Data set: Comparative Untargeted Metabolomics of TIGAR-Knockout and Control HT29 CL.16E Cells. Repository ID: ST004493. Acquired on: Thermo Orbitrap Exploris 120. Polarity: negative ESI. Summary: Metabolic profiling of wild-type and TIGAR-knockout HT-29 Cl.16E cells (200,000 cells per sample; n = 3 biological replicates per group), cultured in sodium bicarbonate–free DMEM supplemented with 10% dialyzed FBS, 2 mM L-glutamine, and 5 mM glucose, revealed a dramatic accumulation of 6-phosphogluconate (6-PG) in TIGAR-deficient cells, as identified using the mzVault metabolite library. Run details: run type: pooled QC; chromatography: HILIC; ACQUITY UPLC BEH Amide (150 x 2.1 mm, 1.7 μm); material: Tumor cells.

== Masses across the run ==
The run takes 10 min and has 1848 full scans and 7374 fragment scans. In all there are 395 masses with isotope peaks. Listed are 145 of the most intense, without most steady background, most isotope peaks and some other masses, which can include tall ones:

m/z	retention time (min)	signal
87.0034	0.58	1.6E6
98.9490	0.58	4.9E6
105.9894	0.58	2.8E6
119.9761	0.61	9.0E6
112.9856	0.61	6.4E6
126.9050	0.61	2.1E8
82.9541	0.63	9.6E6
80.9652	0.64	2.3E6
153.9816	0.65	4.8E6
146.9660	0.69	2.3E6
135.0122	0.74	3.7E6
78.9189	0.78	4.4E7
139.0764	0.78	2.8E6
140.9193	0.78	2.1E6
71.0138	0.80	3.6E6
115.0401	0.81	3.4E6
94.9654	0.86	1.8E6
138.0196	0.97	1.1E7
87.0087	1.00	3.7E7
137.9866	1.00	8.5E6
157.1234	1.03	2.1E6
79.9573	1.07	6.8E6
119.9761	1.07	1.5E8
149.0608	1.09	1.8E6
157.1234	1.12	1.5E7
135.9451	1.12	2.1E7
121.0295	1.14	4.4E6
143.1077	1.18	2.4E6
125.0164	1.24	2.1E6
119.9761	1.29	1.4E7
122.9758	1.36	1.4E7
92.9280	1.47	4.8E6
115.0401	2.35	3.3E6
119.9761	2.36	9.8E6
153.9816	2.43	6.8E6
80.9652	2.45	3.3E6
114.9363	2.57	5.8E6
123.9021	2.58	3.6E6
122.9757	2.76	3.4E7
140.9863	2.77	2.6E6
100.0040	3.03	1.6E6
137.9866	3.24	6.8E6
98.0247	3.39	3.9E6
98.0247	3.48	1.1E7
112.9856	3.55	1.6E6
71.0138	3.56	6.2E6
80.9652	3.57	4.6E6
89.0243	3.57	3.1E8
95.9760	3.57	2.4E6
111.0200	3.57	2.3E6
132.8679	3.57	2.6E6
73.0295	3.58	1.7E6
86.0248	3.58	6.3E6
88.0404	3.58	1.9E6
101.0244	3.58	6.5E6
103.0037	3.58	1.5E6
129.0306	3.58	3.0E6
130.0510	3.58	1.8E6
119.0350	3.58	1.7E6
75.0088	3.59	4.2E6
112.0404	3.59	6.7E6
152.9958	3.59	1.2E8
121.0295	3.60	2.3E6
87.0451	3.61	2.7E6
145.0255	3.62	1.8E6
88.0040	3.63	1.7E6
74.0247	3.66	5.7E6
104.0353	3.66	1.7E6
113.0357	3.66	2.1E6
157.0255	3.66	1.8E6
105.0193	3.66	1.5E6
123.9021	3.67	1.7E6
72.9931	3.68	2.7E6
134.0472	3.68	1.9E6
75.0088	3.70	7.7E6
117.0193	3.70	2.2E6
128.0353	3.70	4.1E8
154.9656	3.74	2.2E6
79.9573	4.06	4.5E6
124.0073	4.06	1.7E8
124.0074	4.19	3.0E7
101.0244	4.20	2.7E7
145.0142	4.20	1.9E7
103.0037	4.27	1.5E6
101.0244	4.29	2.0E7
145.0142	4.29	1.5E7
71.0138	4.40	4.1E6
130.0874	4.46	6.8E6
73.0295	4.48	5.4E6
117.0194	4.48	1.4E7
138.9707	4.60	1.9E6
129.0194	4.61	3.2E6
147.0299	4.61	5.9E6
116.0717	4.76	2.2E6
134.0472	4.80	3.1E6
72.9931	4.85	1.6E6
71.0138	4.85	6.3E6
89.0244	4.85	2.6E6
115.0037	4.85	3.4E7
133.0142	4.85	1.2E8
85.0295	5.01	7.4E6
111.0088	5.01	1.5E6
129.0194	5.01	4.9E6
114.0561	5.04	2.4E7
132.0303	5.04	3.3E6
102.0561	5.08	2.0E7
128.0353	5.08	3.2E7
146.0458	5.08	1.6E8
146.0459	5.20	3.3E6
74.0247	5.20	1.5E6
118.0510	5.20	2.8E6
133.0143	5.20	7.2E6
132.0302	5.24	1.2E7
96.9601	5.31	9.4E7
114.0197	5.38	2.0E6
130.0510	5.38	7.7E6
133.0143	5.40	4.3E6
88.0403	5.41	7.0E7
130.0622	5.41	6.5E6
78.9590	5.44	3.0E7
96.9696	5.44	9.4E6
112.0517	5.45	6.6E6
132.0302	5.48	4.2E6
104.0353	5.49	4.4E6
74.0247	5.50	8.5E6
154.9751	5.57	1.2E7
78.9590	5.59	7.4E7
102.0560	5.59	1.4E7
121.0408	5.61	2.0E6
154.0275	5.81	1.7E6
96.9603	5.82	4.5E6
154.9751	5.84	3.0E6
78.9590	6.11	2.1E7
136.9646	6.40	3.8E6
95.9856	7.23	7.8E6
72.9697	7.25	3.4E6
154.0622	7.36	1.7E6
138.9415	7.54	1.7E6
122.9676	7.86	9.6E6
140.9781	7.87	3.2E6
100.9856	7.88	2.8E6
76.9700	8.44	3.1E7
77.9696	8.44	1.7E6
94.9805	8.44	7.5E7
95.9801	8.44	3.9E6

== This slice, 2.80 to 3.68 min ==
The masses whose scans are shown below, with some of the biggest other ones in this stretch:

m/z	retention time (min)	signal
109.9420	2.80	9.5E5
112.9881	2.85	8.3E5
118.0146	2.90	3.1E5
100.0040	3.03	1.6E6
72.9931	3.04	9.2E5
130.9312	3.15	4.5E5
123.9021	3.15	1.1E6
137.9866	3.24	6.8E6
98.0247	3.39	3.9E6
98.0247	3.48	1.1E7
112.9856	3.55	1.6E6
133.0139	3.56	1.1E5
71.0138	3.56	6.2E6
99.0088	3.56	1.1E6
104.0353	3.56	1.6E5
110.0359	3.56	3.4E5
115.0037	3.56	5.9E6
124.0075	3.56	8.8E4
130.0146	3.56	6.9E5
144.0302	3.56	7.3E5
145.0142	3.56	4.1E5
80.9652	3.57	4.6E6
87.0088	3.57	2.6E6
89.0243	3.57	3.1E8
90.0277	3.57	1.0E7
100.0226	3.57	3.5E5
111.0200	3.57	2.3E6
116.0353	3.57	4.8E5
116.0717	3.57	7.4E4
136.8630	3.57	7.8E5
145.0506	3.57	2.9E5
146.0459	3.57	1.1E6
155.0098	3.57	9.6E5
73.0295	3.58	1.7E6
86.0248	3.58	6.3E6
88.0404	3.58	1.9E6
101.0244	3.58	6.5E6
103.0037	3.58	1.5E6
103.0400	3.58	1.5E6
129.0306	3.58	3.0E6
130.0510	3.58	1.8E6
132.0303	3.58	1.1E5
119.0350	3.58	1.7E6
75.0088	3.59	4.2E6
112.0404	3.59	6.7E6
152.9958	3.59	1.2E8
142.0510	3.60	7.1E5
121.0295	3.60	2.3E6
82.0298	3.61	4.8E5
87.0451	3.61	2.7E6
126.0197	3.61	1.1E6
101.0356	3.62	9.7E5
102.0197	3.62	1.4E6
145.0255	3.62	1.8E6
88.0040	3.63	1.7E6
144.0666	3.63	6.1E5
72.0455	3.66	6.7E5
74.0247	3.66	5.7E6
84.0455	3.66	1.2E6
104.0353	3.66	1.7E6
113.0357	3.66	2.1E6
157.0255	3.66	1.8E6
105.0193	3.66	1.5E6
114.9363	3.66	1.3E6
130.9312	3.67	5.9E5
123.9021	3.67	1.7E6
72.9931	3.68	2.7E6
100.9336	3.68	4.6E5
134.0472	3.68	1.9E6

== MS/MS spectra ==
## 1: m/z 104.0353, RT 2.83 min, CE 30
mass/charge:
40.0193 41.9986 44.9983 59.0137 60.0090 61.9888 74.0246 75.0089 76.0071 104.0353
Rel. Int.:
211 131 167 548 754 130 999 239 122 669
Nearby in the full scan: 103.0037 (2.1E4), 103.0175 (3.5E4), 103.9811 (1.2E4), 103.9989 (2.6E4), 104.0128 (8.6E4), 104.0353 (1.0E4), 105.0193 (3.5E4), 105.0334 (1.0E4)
The ion is C3H6NO3-. Estimated probability 1.00.
Assigned peaks: 40.0193 = C2H2N- | 41.9986 = CNO- | 44.9983 = CHO2- | 59.0137 = C2H3O2- | 60.0090 = CH2NO2- | 74.0246 = C2H4NO2- | 75.0089 = C2H3O3- | 104.0353 = C3H6NO3- precursor

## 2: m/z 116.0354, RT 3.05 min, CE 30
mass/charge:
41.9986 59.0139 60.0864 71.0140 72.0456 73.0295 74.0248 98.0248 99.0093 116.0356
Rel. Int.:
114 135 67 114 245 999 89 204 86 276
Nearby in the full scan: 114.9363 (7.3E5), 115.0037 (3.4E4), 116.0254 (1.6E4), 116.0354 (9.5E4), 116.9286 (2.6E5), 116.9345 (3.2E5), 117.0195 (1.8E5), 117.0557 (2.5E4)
The ion is C4H6NO3-. Estimated probability 1.00.
Assigned peaks: 41.9986 = CNO- | 59.0139 = C2H3O2- | 71.0140 = C3H3O2- | 72.0456 = C3H6NO- | 73.0295 = C3H5O2- | 74.0248 = C2H4NO2- | 98.0248 = C4H4NO2- | 99.0093 = C4H3O3- | 116.0356 = C4H6NO3- precursor

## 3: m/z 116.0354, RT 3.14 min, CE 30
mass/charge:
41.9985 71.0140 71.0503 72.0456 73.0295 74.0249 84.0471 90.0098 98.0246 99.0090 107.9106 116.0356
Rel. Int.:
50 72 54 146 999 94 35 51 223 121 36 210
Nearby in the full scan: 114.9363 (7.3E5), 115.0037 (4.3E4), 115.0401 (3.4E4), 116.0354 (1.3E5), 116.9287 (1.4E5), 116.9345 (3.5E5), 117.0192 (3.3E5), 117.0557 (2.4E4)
The ion is C4H6NO3-. Estimated probability 1.00.
Assigned peaks: 41.9985 = CNO- | 71.0140 = C3H3O2- | 72.0456 = C3H6NO- | 73.0295 = C3H5O2- | 74.0249 = C2H4NO2- | 98.0246 = C4H4NO2- | 99.0090 = C4H3O3- | 116.0356 = C4H6NO3- precursor

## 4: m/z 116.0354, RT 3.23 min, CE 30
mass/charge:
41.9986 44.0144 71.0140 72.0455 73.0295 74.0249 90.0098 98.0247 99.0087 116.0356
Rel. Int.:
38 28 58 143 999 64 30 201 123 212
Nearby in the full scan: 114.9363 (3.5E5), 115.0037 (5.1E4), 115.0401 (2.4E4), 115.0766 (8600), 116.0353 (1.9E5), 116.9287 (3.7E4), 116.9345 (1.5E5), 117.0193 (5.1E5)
Ion C4H6NO3-, likely [M-H]- of C4H7NO3; structure open. Estimated probability 0.98.
Assigned peaks: 71.0140 = C3H3O2- | 72.0455 = C3H6NO- | 73.0295 = C3H5O2- | 74.0249 = C2H4NO2- | 98.0247 = C4H4NO2- | 99.0087 = C4H3O3- | 116.0356 = C4H6NO3- precursor
Possible structures for C4H7NO3 [M-H]- (probability): Succinamic acid, NC(=O)CCC(=O)O (0.20) | something else (0.80)

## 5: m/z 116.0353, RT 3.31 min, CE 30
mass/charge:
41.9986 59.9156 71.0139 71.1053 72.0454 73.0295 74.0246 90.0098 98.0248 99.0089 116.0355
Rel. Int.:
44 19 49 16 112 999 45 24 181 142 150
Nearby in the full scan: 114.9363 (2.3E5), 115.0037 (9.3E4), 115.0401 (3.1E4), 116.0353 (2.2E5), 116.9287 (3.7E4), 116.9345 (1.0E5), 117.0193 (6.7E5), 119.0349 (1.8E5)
Ion C4H6NO3-, likely [M-H]- of C4H7NO3; structure open. Estimated probability 0.97.
Assigned peaks: 41.9986 = CNO- | 71.0139 = C3H3O2- | 72.0454 = C3H6NO- | 73.0295 = C3H5O2- | 74.0246 = C2H4NO2- | 98.0248 = C4H4NO2- | 99.0089 = C4H3O3- | 116.0355 = C4H6NO3- precursor
Possible structures for C4H7NO3 [M-H]- (probability): Succinamic acid, NC(=O)CCC(=O)O (0.20) | something else (0.80)

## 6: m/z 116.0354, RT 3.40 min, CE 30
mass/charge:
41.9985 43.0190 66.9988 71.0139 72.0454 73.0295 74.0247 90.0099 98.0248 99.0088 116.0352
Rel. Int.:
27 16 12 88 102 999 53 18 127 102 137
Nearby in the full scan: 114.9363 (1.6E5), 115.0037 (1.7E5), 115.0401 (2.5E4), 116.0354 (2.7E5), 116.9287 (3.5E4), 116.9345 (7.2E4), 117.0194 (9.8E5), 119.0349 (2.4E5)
Ion C4H6NO3-, likely [M-H]- of C4H7NO3; structure open. Estimated probability 0.97.
Assigned peaks: 71.0139 = C3H3O2- | 72.0454 = C3H6NO- | 73.0295 = C3H5O2- | 74.0247 = C2H4NO2- | 98.0248 = C4H4NO2- | 99.0088 = C4H3O3- | 116.0352 = C4H6NO3- precursor
Possible structures for C4H7NO3 [M-H]- (probability): Succinamic acid, NC(=O)CCC(=O)O (0.20) | something else (0.80)

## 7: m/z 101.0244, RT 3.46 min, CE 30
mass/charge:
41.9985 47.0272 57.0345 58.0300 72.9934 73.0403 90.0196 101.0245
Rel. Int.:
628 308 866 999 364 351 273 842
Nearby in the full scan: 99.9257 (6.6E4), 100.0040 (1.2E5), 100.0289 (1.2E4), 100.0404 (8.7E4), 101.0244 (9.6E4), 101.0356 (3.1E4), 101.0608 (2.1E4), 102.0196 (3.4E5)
Ion formula probably C4H5O3-.

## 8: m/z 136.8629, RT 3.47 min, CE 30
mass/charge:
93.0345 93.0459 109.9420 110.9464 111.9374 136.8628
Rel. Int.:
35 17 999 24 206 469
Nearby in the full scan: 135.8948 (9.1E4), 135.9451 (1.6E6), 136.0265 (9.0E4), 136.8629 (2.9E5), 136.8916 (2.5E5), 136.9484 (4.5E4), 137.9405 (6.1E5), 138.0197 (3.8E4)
Likely inorganic or metal-containing ion. Estimated probability 0.80. The spectrum may be mixed.

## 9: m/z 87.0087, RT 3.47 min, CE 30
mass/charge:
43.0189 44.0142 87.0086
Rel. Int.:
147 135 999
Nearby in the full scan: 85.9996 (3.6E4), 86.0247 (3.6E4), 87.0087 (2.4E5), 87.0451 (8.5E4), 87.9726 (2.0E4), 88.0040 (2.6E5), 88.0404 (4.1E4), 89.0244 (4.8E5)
The ion is C3H3O3-. This scan alone may not settle the call. Estimated probability 0.96.
Assigned peaks: 43.0189 = C2H3O- | 87.0086 = C3H3O3- precursor

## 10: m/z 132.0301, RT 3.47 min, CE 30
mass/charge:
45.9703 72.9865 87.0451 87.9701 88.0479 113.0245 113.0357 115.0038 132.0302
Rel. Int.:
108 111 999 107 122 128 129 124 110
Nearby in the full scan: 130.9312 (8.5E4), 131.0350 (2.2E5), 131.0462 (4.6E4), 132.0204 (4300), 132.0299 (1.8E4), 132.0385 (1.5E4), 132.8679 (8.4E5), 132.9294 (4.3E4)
The ion is C4H6NO4-. Some main peaks are unassigned, so the spectrum may be mixed. The spectrum may be mixed.

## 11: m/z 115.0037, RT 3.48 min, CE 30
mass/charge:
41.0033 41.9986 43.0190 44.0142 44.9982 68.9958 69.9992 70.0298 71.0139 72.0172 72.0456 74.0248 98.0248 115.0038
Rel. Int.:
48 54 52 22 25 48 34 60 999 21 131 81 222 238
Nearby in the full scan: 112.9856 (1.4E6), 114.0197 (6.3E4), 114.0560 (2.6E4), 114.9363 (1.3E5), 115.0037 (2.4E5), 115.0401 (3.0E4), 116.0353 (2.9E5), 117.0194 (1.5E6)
The ion is C4H3O4-. Estimated probability 1.00.
Assigned peaks: 41.0033 = C2HO- | 43.0190 = C2H3O- | 71.0139 = C3H3O2- | 115.0038 = C4H3O4- precursor

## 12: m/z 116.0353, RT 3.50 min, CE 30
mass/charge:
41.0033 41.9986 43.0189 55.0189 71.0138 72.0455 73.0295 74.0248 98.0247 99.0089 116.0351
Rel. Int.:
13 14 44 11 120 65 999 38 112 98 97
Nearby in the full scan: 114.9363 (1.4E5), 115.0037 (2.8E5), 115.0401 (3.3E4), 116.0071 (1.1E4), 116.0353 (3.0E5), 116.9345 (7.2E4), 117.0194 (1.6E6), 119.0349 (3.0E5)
Ion C4H6NO3-, likely [M-H]- of C4H7NO3; structure open. Estimated probability 0.97.
Assigned peaks: 43.0189 = C2H3O- | 71.0138 = C3H3O2- | 72.0455 = C3H6NO- | 73.0295 = C3H5O2- | 98.0247 = C4H4NO2- | 99.0089 = C4H3O3- | 116.0351 = C4H6NO3- precursor
Possible structures for C4H7NO3 [M-H]- (probability): Succinamic acid, NC(=O)CCC(=O)O (0.20) | something else (0.80)

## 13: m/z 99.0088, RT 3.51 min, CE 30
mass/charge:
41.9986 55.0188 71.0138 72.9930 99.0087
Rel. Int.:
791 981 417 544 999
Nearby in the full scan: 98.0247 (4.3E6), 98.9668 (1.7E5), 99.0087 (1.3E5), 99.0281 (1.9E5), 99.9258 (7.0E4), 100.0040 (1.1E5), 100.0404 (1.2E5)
Ion C4H3O3-, likely [M-H]- of C4H4O3; structure open. Estimated probability 0.86. The spectrum may be mixed.
Assigned peaks: 55.0188 = C3H3O- | 71.0138 = C3H3O2- | 72.9930 = C2HO3- | 99.0087 = C4H3O3- precursor
Possible structures for C4H4O3 [M-H]- (probability): Succinic anhydride, O=C1CCC(=O)O1 (0.27) | 2-hydroxybut-3-ynoic acid, C#CC(O)C(=O)O (0.12) | something else (0.61)

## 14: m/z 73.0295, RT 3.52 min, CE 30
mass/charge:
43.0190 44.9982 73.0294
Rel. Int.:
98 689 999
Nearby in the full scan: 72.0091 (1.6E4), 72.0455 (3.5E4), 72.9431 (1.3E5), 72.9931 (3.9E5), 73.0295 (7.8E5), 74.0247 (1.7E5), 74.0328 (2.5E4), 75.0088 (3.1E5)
The ion is C3H5O2-. This scan alone may not settle the call. Estimated probability 0.98.
Assigned peaks: 43.0190 = C2H3O- | 44.9982 = CHO2- | 73.0294 = C3H5O2- precursor
Possible structures for C3H6O2 [M-H]- (probability): propionate, CCC(=O)O (0.22) | something else (0.78)

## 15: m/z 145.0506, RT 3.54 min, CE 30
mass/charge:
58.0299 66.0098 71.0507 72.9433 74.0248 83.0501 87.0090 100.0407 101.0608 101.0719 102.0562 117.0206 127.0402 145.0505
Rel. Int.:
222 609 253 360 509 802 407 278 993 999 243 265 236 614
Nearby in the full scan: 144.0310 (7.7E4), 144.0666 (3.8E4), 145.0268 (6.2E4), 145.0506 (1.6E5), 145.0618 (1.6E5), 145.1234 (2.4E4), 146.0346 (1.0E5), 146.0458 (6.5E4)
The ion is C6H9O4-. The spectrum may be mixed.

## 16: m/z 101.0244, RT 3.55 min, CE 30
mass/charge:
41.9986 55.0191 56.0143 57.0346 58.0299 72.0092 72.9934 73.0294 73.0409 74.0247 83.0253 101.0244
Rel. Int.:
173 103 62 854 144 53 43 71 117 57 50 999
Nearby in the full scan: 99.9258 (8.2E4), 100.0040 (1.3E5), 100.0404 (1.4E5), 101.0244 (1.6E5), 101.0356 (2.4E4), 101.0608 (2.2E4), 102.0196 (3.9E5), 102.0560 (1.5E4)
The ion is C4H5O3-. Estimated probability 1.00.
Assigned peaks: 55.0191 = C3H3O- | 57.0346 = C3H5O- | 72.9934 = C2HO3- | 73.0294 = C3H5O2- | 101.0244 = C4H5O3- precursor

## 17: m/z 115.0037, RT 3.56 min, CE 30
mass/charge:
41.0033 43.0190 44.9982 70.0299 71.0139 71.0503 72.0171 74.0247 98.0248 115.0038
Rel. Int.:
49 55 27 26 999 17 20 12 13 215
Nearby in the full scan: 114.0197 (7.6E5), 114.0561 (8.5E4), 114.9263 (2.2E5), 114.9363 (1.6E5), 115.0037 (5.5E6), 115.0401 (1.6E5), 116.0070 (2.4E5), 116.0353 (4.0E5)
The ion is C4H3O4-. Estimated probability 1.00.
Assigned peaks: 41.0033 = C2HO- | 43.0190 = C2H3O- | 71.0139 = C3H3O2- | 115.0038 = C4H3O4- precursor

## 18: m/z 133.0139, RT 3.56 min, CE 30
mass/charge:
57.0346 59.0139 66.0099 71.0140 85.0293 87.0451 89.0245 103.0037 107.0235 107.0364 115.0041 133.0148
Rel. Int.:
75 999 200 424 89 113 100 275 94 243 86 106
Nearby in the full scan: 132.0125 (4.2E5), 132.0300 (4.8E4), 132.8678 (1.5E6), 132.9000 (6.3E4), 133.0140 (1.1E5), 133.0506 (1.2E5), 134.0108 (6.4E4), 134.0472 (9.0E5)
The ion is C4H5O5-. Estimated probability 1.00.
Assigned peaks: 59.0139 = C2H3O2- | 71.0140 = C3H3O2- | 89.0245 = C3H5O3- | 103.0037 = C3H3O4- | 115.0041 = C4H3O4- | 133.0148 = C4H5O5- precursor

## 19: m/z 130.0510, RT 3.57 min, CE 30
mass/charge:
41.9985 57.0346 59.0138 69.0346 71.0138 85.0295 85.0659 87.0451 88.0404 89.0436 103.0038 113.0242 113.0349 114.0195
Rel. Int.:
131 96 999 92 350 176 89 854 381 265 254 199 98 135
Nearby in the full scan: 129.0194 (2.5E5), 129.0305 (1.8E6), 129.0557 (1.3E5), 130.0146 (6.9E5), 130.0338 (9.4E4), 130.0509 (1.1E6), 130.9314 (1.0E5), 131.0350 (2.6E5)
The ion is C5H8NO3-. Estimated probability 0.97.
Assigned peaks: 41.9985 = CNO- | 57.0346 = C3H5O- | 59.0138 = C2H3O2- | 69.0346 = C4H5O- | 71.0138 = C3H3O2- | 85.0295 = C4H5O2- | 87.0451 = C4H7O2- | 88.0404 = C3H6NO2- | 113.0242 = C5H5O3- | 114.0195 = C4H4NO3-

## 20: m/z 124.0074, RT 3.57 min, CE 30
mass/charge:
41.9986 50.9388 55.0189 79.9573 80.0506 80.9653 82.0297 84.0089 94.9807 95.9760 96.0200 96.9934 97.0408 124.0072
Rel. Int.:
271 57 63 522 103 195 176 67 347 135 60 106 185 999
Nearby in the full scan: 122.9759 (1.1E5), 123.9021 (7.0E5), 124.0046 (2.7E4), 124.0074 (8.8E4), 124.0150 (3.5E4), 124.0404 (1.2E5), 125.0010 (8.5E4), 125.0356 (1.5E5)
The ion is C2H6NO3S-. Estimated probability 1.00.
Assigned peaks: 41.9986 = CNO- | 80.9653 = HO3S- | 94.9807 = CH3O3S- | 124.0072 = C2H6NO3S- precursor

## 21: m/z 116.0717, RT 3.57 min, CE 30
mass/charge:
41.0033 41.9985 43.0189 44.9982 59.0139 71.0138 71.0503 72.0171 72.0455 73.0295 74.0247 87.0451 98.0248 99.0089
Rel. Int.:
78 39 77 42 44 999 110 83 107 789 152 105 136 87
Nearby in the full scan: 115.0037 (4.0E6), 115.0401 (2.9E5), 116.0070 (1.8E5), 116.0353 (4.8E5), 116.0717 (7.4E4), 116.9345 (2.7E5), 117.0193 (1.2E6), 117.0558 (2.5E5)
Ion C5H10NO2-, likely [M-H]- of C5H11NO2; structure open. This scan alone may not settle the call. Estimated probability 0.90. The spectrum may be mixed.
Assigned peaks: 41.0033 = C2HO- | 43.0189 = C2H3O- | 44.9982 = CHO2- | 59.0139 = C2H3O2- | 71.0138 = C3H3O2- | 71.0503 = C4H7O- | 72.0455 = C3H6NO- | 73.0295 = C3H5O2- | 74.0247 = C2H4NO2- | 87.0451 = C4H7O2-

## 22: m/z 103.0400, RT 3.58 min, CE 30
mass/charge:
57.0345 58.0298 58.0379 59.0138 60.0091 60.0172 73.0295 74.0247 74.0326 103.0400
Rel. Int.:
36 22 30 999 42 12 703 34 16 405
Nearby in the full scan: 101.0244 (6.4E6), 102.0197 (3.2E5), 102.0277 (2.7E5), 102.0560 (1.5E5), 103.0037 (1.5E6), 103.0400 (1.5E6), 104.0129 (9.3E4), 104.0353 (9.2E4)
The ion is C4H7O3-. Estimated probability 1.00. Likely class: Organooxygen compounds.
Assigned peaks: 59.0138 = C2H3O2- | 73.0295 = C3H5O2- | 103.0400 = C4H7O3- precursor

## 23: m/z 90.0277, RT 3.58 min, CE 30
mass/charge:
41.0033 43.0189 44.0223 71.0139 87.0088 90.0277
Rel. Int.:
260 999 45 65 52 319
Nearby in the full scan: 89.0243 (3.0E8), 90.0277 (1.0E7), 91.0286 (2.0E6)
Not annotated.

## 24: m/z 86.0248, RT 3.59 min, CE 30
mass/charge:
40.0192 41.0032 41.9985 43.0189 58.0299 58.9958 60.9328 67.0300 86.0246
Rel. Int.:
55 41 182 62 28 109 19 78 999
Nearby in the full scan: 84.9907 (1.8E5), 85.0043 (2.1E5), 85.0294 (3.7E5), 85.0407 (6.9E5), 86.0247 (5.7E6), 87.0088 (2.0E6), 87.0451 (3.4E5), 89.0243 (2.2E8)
The ion is C3H4NO2-. Estimated probability 0.98.
Assigned peaks: 40.0192 = C2H2N- | 41.0032 = C2HO- | 41.9985 = CNO- | 43.0189 = C2H3O- | 58.0299 = C2H4NO- | 86.0246 = C3H4NO2- precursor

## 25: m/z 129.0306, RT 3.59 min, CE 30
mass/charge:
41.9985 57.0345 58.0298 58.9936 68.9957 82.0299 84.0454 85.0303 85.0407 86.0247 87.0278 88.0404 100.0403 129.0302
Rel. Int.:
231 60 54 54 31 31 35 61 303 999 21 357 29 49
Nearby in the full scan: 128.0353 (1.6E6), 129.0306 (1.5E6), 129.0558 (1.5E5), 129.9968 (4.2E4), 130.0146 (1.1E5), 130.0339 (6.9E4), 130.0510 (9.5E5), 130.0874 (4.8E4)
Ion formula probably C4H5N2O3-. Estimated probability 0.79.
Assigned peaks: 41.9985 = CNO- | 57.0345 = C3H5O- | 58.0298 = C2H4NO- | 85.0407 = C3H5N2O- | 86.0247 = C3H4NO2- | 129.0302 = C4H5N2O3- precursor

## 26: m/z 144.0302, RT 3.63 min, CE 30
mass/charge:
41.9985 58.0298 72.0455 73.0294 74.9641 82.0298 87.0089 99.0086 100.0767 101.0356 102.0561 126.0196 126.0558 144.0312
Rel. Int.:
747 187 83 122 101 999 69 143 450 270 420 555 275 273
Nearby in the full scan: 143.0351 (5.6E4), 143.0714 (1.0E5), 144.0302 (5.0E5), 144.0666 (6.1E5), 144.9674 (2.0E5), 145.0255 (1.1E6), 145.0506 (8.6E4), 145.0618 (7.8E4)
The ion is C5H6NO4-. Estimated probability 0.95.
Assigned peaks: 41.9985 = CNO- | 58.0298 = C2H4NO- | 72.0455 = C3H6NO- | 73.0294 = C3H5O2- | 82.0298 = C4H4NO- | 87.0089 = C3H3O3- | 99.0086 = C4H3O3- | 126.0196 = C5H4NO3- | 144.0312 = C5H6NO4- precursor

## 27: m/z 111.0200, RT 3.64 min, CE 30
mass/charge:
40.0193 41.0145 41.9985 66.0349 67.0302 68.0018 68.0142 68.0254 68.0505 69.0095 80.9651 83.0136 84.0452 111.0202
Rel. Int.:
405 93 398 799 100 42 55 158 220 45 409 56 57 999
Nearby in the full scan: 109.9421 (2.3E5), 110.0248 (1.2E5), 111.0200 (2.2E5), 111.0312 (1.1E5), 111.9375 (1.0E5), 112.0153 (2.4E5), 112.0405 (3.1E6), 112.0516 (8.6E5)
Ion C4H3N2O2-, likely [M-H]- of C4H4N2O2; structure open. The spectrum may be mixed.

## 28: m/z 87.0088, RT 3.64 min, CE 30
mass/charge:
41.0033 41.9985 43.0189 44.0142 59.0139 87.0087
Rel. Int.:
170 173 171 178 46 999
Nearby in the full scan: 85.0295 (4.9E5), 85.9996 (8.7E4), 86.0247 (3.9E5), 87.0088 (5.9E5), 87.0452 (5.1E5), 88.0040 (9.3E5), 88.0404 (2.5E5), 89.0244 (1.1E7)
The ion is C3H3O3-. Estimated probability 0.99.
Assigned peaks: 41.0033 = C2HO- | 43.0189 = C2H3O- | 59.0139 = C2H3O2- | 87.0087 = C3H3O3- precursor

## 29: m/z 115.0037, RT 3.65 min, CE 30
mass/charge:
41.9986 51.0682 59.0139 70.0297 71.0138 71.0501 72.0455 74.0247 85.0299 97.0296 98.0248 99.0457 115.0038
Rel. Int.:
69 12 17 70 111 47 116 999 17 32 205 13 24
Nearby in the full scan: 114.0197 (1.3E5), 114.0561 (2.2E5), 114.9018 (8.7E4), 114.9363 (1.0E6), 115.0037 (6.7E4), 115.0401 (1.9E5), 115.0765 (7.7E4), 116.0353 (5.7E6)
The ion is C4H3O4-. The spectrum may be mixed.

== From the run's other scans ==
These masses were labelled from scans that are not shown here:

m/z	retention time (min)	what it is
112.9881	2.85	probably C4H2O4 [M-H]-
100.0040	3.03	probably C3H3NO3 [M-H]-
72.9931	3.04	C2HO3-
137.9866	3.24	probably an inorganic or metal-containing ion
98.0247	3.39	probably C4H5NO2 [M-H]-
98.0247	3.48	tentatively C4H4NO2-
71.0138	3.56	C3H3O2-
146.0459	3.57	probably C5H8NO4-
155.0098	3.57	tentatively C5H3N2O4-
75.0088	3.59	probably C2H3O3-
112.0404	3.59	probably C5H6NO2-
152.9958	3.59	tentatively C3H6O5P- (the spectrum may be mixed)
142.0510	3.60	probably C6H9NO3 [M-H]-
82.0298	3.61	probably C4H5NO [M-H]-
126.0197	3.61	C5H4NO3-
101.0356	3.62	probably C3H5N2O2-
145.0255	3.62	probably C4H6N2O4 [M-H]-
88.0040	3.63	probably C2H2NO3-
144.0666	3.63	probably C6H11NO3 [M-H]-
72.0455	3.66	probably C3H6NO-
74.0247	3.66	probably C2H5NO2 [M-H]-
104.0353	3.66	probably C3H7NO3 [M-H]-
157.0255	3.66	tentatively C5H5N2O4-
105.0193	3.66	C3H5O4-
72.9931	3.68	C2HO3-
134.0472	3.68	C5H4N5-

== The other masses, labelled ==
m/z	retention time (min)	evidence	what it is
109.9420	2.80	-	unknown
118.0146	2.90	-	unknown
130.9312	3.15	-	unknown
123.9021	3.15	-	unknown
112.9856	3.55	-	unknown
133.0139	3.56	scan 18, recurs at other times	C4H5O5- (perhaps background, or a peak's tail)
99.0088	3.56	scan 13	probably C4H4O3 [M-H]- (the spectrum may be mixed)
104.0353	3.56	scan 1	C3H6NO3-
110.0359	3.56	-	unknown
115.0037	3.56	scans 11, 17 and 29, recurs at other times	C4H3O4- (perhaps background, or a peak's tail)
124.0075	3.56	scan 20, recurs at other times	C2H6NO3S- (perhaps background, or a peak's tail)
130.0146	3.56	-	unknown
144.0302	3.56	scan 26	C5H6NO4-
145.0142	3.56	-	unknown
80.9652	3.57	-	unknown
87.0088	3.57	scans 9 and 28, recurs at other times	probably C3H3O3- (perhaps background, or a peak's tail)
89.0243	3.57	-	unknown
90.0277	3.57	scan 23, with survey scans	probably an isotope peak of 89.0243
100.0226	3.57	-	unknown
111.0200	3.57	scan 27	probably C4H4N2O2 [M-H]- (the spectrum may be mixed)
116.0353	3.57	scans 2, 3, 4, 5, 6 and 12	probably C4H7NO3 [M-H]-
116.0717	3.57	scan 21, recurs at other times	probably C5H11NO2 [M-H]- (the spectrum may be mixed) (perhaps background, or a peak's tail)
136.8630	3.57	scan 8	probably an inorganic or metal-containing ion
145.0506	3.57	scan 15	probably C6H9O4- (the spectrum may be mixed)
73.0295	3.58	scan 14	probably C3H5O2-
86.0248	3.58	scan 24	C3H4NO2-
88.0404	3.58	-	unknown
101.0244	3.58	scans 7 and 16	tentatively C4H5O3-
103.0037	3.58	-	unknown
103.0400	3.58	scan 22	C4H7O3-
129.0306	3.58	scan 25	tentatively C4H5N2O3-
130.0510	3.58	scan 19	C5H8NO3-
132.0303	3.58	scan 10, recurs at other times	probably C4H6NO4- (the spectrum may be mixed) (perhaps background, or a peak's tail)
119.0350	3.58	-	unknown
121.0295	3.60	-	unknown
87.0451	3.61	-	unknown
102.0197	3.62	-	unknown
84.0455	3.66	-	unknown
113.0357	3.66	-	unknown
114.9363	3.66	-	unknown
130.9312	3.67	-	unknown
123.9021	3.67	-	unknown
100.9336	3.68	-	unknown